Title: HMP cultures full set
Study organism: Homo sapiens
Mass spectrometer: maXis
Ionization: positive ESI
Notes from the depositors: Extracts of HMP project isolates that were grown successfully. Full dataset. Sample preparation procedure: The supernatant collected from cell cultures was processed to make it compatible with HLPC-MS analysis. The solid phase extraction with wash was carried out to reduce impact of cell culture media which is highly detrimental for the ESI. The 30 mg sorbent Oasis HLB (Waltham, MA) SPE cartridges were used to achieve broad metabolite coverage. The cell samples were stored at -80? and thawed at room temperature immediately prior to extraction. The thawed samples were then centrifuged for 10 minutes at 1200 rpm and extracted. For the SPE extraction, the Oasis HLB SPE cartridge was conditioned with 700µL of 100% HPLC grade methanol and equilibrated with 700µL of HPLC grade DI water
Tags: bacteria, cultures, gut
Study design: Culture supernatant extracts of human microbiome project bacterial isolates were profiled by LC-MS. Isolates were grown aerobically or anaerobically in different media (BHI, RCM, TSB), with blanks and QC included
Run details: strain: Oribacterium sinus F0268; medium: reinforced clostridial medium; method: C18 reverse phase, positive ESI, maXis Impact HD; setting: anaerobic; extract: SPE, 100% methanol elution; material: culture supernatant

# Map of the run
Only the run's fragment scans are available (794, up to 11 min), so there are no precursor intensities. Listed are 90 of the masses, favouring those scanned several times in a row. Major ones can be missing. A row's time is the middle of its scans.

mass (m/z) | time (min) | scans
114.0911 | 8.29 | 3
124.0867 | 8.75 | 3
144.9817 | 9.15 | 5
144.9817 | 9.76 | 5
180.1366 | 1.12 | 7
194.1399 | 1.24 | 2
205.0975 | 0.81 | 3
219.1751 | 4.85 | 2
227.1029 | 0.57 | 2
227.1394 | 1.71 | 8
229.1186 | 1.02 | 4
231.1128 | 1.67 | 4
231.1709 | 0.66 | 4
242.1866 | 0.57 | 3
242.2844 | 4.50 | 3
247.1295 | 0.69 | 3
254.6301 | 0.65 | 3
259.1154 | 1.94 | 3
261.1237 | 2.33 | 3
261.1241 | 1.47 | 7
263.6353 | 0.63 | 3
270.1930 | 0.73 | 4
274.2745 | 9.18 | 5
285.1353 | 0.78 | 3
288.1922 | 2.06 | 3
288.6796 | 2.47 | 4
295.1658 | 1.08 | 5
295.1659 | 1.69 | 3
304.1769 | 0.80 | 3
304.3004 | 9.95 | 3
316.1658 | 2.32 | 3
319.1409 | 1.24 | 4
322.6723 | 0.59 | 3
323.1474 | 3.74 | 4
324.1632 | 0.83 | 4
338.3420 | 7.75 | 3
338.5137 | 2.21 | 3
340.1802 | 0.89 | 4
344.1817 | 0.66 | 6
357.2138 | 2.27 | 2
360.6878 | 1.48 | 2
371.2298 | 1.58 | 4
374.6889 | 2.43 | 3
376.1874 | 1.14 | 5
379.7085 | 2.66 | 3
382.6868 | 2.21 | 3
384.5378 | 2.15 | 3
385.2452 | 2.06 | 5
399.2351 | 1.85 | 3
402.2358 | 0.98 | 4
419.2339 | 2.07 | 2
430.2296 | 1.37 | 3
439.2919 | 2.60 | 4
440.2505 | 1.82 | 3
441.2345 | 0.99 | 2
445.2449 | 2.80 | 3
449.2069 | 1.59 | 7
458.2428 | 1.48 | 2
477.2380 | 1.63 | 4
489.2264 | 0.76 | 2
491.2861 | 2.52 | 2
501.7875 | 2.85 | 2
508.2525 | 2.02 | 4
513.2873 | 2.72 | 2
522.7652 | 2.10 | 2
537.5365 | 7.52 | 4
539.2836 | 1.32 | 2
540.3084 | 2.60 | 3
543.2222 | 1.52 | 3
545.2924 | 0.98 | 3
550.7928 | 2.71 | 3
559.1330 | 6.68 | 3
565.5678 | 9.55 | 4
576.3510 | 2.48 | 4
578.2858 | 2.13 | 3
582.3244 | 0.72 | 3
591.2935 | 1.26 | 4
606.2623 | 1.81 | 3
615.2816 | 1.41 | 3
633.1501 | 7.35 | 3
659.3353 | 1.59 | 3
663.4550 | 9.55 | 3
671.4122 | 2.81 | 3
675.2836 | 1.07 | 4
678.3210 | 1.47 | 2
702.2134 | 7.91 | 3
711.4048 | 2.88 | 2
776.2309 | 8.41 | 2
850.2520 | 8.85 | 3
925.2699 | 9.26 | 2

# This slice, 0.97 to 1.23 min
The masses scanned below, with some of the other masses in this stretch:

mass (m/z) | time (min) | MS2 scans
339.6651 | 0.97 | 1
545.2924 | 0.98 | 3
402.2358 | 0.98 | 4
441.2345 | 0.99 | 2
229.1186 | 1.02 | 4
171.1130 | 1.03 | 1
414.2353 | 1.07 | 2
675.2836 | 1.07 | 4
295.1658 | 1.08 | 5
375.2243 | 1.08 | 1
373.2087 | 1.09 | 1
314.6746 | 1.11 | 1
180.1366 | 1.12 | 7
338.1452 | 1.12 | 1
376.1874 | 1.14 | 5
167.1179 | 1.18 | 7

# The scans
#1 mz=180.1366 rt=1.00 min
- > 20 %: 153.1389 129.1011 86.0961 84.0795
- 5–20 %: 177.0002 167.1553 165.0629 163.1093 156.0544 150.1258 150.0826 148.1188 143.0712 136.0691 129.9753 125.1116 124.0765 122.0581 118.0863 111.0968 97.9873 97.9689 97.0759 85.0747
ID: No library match. Formula: undetermined. Small ions: 86.0961 C5H12N+, 84.0795 C5H10N+. Often a marker: 86.0961 (leucine or isoleucine immonium), 84.0795 (lysine or pipecolate immonium); isomers are possible.

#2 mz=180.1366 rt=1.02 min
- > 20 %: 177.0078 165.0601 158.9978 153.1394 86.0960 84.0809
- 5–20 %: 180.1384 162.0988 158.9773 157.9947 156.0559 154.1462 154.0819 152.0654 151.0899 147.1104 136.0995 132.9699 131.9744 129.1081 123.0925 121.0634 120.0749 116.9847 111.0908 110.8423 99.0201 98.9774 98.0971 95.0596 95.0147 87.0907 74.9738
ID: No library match. Formula: undetermined. Small ions: 123.0925 C7H11N2+, 98.0971 C6H12N+, 86.0960 C5H12N+, 84.0809 C5H10N+. Often a marker: 86.0960 (leucine or isoleucine immonium), 84.0809 (lysine or pipecolate immonium); isomers are possible.

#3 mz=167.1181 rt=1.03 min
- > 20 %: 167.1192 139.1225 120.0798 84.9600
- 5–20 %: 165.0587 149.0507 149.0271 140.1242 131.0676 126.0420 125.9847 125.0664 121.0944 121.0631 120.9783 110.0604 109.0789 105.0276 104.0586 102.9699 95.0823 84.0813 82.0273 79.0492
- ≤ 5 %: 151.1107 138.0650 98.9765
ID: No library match. Formula: undetermined. Mass differences fit CO to 139.1225. Small ions: 139.1225 C8H15N2+, 110.0604 C6H8NO+, 84.0813 C5H10N+.

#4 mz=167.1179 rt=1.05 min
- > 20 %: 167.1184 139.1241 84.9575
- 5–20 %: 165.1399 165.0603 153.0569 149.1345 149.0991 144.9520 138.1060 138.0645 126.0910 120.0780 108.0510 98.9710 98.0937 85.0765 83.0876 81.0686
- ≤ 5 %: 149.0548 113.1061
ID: Likely formula C9H14N2O ([M+H]+, ion C9H15N2O+).

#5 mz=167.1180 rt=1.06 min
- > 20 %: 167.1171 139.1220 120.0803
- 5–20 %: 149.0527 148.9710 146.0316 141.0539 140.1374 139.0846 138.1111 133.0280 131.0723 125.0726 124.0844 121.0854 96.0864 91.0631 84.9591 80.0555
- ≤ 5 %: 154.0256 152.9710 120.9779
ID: Likely formula C9H14N2O ([M+H]+, ion C9H15N2O+).

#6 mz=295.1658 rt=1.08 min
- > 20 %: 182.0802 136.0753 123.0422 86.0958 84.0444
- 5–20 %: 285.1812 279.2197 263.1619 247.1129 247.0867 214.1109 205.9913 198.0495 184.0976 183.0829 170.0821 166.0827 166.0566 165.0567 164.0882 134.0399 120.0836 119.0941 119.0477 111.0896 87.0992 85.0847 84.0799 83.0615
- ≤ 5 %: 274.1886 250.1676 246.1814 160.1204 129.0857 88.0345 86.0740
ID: [M+H]+ of C15H22N2O4; probably Ile-Tyr, CCC(C)C(N)C(=O)NC(Cc1ccc(O)cc1)C(=O)O or a near isomer.
Possible structures for C15H22N2O4 [M+H]+ (probability):
0.41 Ile-Tyr, CCC(C)C(N)C(=O)NC(Cc1ccc(O)cc1)C(=O)O
0.18 H-Leu-Tyr-OH, CC(C)CC(N)C(=O)NC(Cc1ccc(O)cc1)C(=O)O
0.41 something else
Peak assignments:
84.0444 = C4H6NO+
84.0799 = C5H10N+
86.0958 = C5H12N+
119.0477 = C8H7O+
136.0753 = C8H10NO+
182.0802 = C9H12NO3+
184.0976 = C9H14NO3+

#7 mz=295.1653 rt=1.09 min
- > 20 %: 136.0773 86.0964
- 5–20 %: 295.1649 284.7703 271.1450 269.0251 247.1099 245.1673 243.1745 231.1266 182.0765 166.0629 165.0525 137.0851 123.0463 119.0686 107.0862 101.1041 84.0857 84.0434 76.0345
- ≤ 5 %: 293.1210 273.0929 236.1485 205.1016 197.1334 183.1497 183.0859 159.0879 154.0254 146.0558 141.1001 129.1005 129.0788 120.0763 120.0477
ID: Likely formula C15H22N2O4 ([M+H]+, ion C15H23N2O4+). Likely class: Carboxylic acids and derivatives.
Possible structures for C15H22N2O4 [M+H]+ (probability):
0.15 H-Leu-Tyr-OH, CC(C)CC(N)C(=O)NC(Cc1ccc(O)cc1)C(=O)O
0.12 Ile-Tyr, CCC(C)C(N)C(=O)NC(Cc1ccc(O)cc1)C(=O)O
0.73 something else
Peak assignments:
84.0434 = C4H6NO+
86.0964 = C5H12N+
107.0862 = C8H11+
183.1497 = C10H19N2O+
295.1649 = C15H23N2O4+ (precursor)

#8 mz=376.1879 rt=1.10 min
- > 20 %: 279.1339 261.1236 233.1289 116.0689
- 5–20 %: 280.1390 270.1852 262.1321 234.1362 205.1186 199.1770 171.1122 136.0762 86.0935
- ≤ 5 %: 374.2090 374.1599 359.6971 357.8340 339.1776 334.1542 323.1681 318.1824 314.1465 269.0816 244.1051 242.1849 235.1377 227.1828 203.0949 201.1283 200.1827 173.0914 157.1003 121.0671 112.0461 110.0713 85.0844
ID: [M+H]+ of C19H25N3O5; probably Pro-Tyr-Pro, O=C(NC(Cc1ccc(O)cc1)C(=O)N1CCCC1C(=O)O)C1CCCN1 or a near isomer.
Peak assignments:
110.0713 = C5H8N3+
136.0762 = C8H10NO+
171.1122 = C8H15N2O2+
173.0914 = C7H13N2O3+
205.1186 = C8H17N2O4+
233.1289 = C13H17N2O2+
234.1362 = C13H18N2O2+•
261.1236 = C14H17N2O3+
262.1321 = C17H16N3+
270.1852 = C18H24NO+
279.1339 = C14H19N2O4+

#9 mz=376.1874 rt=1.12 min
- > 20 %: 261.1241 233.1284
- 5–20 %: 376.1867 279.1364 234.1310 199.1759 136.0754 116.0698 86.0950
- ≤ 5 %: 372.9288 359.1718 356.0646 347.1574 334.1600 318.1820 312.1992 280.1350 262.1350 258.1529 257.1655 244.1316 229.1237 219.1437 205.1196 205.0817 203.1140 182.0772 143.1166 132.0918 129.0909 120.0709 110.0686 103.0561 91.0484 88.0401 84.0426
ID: [M+H]+ of C19H25N3O5; probably Pro-Tyr-Pro, O=C(NC(Cc1ccc(O)cc1)C(=O)N1CCCC1C(=O)O)C1CCCN1 or a near isomer.
Peak assignments:
86.0950 = C5H12N+
116.0698 = C5H10NO2+
136.0754 = C8H10NO+
233.1284 = C13H17N2O2+
261.1241 = C14H17N2O3+
262.1350 = C17H16N3+
279.1364 = C17H17N3O+•
376.1867 = C19H26N3O5+ (precursor)

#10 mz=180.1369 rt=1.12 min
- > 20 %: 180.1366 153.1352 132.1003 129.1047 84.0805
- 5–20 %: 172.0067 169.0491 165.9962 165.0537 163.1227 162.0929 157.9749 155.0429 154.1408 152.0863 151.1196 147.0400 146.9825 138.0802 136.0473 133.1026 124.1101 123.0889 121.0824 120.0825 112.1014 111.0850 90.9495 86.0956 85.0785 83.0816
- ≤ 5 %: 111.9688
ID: Ion formula probably C11H18NO+. A better scan would help confirm this. Much of the strong signal is not assigned to this ion.

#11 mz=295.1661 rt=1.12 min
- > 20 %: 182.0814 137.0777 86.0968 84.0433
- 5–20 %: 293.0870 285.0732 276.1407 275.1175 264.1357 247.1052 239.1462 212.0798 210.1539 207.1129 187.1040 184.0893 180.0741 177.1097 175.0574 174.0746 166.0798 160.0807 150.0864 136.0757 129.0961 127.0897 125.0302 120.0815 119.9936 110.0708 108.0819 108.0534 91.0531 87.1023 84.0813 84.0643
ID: Ion formula probably C15H23N2O4+.
Possible structures for C15H22N2O4 [M+H]+ (probability):
0.10 H-Leu-Tyr-OH, CC(C)CC(N)C(=O)NC(Cc1ccc(O)cc1)C(=O)O
0.04 Ile-Tyr, CCC(C)C(N)C(=O)NC(Cc1ccc(O)cc1)C(=O)O
0.86 something else
Peak assignments:
84.0433 = C4H6NO+
84.0813 = C5H10N+
86.0968 = C5H12N+
91.0531 = C7H7+
120.0815 = C8H10N+
136.0757 = C8H10NO+
174.0746 = C7H12NO4+
182.0814 = C9H12NO3+
207.1129 = C11H15N2O2+
247.1052 = C13H15N2O3+

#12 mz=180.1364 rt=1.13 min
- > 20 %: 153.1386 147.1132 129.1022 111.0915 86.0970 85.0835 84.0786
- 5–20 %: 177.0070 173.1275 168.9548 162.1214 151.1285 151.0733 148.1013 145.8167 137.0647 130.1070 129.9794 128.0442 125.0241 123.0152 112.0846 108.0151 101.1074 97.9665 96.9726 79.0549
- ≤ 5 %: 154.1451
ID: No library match. Formula: undetermined. Small ions: 111.0915 C6H11N2+, 101.1074 C5H13N2+, 86.0970 C5H12N+. Often a marker: 86.0970 (leucine or isoleucine immonium); isomers are possible.

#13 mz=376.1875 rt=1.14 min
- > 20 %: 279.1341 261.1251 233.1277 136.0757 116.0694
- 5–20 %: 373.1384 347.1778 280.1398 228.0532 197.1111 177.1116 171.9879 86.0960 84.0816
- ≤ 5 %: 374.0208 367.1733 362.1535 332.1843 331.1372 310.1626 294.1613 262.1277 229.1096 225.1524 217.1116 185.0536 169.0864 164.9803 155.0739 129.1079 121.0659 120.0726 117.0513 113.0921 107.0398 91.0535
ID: Tentatively Pro-Tyr-Pro, O=C(NC(Cc1ccc(O)cc1)C(=O)N1CCCC1C(=O)O)C1CCCN1 or a related isomer (C19H25N3O5, [M+H]+).
Peak assignments:
84.0816 = C5H10N+
86.0960 = C5H12N+
91.0535 = C7H7+
116.0694 = C5H10NO2+
136.0757 = C8H10NO+
169.0864 = C9H13O3+
197.1111 = C6H17N2O5+
233.1277 = C13H17N2O2+
261.1251 = C17H15N3+•
279.1341 = C14H19N2O4+
294.1613 = C18H20N3O+
310.1626 = C16H24NO5+

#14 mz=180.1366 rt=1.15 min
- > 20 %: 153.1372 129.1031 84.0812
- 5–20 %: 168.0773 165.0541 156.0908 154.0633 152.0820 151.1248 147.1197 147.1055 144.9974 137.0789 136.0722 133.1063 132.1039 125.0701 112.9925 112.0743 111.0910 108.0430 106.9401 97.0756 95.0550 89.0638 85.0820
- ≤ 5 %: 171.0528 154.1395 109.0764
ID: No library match. Formula: undetermined. Small ions: 111.0910 C6H11N2+, 84.0812 C5H10N+. Often a marker: 84.0812 (lysine or pipecolate immonium); isomers are possible.

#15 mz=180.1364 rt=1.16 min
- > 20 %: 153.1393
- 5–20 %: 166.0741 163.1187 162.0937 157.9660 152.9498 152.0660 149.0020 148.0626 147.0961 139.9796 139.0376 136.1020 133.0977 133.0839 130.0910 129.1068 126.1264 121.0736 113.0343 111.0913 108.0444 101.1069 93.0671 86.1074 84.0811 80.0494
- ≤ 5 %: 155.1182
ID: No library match. Formula: undetermined. Small ions: 126.1264 C8H16N+, 111.0913 C6H11N2+, 84.0811 C5H10N+, 80.0494 C5H6N+. Often a marker: 84.0811 (lysine or pipecolate immonium); isomers are possible.

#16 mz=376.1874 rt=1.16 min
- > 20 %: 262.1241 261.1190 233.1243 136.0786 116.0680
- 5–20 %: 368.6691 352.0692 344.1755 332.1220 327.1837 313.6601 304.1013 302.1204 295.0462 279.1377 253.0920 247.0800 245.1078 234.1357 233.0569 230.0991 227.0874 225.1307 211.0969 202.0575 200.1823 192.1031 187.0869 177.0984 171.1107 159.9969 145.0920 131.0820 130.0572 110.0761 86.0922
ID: Ion formula probably C19H26N3O5+.

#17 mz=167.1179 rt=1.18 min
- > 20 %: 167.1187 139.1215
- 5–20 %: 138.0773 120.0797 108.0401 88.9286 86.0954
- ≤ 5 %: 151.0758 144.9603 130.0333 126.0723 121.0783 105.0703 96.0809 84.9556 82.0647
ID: Likely formula C9H14N2O ([M+H]+, ion C9H15N2O+).
Possible structures for C9H14N2O [M+H]+ (probability):
0.17 spiro[1-azabicyclo[2.2.1]heptane-7,3'-pyrrolidine]-2'-one, O=C1NCCC12C1CCN2CC1
0.03 4-ethyl-2-(1-methylcyclopropyl)-1,4-dihydroimidazol-5-one, CCC1N=C(C2(C)CC2)NC1=O
0.03 3-(diethylamino)-4-ethynylazetidin-2-one, C#CC1NC(=O)C1N(CC)CC
0.77 something else
Peak assignments:
82.0647 = C5H8N+
86.0954 = C5H12N+
96.0809 = C6H10N+
105.0703 = C8H9+
120.0797 = C8H10N+
139.1215 = C8H15N2+
167.1187 = C9H15N2O+ (precursor)

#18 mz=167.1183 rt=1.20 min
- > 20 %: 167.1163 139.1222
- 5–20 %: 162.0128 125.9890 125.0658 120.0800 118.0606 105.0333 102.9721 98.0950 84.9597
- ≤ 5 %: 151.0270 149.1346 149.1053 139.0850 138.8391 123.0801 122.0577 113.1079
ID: Likely formula C9H14N2O ([M+H]+, ion C9H15N2O+).
Possible structures for C9H14N2O [M+H]+ (probability):
0.07 2-(1-propan-2-ylcyclopropyl)-1,4-dihydroimidazol-5-one, CC(C)C1(C2=NCC(=O)N2)CC1
0.04 2,3a-dimethyl-4,5,6,7-tetrahydroindazol-3-one, CN1N=C2CCCCC2(C)C1=O
0.03 3,4,4a,5,6,7-hexahydro-2H-cinnoline-1-carbaldehyde, O=CN1NCCC2CCCC=C21
0.86 something else
Peak assignments:
98.0950 = C6H12N+
113.1079 = C6H13N2+
120.0800 = C8H10N+
123.0801 = C8H11O+
139.0850 = C7H11N2O+
139.1222 = C8H15N2+
167.1163 = C9H15N2O+ (precursor)

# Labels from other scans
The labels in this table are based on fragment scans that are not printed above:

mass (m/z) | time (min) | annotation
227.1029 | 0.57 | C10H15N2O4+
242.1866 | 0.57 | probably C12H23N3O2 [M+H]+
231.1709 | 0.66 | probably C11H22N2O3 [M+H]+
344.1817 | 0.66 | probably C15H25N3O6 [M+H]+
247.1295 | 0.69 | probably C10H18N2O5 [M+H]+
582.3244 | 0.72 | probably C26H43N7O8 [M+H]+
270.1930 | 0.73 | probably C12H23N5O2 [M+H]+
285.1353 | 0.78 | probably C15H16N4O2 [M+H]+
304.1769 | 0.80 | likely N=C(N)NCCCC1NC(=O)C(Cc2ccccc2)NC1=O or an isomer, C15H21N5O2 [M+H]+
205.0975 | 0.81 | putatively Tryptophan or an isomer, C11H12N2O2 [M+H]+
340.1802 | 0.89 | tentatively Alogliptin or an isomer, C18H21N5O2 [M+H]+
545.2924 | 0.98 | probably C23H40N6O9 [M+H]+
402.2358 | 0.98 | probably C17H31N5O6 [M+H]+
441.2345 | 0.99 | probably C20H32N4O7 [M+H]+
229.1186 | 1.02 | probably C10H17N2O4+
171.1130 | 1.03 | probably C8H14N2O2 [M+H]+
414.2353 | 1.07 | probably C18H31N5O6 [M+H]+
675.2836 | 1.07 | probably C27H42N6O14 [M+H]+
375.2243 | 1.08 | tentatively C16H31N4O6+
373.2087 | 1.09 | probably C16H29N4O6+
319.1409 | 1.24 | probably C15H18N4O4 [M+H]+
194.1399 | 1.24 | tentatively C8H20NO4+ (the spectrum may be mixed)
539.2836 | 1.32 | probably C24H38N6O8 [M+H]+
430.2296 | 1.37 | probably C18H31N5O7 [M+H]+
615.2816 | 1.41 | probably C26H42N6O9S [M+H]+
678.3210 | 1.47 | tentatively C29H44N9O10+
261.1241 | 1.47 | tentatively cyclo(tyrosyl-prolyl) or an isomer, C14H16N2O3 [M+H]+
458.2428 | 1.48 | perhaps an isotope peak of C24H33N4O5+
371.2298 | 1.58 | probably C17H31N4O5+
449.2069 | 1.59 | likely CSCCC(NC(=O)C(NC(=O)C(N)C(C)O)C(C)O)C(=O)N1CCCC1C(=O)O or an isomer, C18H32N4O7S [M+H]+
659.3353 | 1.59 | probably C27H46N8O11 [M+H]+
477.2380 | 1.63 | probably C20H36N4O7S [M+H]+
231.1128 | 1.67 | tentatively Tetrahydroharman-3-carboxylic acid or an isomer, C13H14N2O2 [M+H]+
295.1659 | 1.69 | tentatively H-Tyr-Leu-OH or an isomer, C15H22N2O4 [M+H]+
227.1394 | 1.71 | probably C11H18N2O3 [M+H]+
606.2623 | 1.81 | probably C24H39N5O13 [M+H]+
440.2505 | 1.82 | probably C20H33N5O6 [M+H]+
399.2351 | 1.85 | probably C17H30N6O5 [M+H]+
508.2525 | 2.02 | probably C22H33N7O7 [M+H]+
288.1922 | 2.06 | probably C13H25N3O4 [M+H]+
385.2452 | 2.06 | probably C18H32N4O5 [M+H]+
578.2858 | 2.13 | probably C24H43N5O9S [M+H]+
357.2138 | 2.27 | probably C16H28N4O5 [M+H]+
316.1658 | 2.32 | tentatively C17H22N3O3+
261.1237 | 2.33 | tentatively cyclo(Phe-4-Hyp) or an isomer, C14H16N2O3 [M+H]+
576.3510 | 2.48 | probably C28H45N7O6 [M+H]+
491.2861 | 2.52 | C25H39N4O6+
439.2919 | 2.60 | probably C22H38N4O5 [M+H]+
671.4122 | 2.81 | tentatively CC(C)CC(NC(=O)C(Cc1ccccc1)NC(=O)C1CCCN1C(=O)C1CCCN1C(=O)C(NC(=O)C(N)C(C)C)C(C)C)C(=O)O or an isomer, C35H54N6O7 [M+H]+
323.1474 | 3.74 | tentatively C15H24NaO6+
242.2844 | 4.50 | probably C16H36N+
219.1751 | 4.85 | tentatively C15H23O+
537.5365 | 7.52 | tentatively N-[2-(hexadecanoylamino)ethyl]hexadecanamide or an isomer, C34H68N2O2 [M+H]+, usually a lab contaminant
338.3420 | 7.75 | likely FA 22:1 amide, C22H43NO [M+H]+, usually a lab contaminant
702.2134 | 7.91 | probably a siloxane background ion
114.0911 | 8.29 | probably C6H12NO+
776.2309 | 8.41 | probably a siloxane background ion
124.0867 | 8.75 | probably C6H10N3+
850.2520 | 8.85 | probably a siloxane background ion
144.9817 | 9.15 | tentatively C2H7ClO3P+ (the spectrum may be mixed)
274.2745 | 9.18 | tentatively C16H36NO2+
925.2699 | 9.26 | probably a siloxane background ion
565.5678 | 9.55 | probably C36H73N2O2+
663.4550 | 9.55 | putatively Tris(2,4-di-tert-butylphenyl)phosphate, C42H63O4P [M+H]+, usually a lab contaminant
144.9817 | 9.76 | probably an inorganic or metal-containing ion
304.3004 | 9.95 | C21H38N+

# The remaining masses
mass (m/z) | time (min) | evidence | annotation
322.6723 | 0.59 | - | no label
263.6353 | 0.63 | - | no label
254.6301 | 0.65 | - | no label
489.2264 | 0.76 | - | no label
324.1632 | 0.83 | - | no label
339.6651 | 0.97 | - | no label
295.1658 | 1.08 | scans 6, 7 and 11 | likely Ile-Tyr or an isomer, C15H22N2O4 [M+H]+
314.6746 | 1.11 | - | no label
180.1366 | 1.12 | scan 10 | tentatively C11H18NO+ (the spectrum may be mixed)
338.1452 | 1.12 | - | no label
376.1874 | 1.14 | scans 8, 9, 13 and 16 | likely Pro-Tyr-Pro or an isomer, C19H25N3O5 [M+H]+
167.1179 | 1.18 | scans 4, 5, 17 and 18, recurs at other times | probably C9H14N2O [M+H]+ (perhaps background, or a peak's tail)
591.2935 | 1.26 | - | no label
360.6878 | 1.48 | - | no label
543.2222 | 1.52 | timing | probably [2M+Na]+ of the molecule that gives 261.1241 (tentatively cyclo(tyrosyl-prolyl) or an isomer)
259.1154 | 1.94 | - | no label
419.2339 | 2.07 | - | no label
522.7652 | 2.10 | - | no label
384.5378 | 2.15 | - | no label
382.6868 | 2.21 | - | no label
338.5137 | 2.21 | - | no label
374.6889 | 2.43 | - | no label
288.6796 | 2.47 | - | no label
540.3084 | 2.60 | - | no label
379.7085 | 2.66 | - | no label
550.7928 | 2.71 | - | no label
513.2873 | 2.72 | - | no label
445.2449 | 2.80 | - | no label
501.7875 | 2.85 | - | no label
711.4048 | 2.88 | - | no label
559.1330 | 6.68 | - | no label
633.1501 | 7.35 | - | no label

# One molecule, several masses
- At 1.47 min, 2 masses probably come from one molecule, tentatively cyclo(tyrosyl-prolyl) or an isomer (C14H16N2O3): 261.1241 [M+H]+ and 543.2222 [2M+Na]+.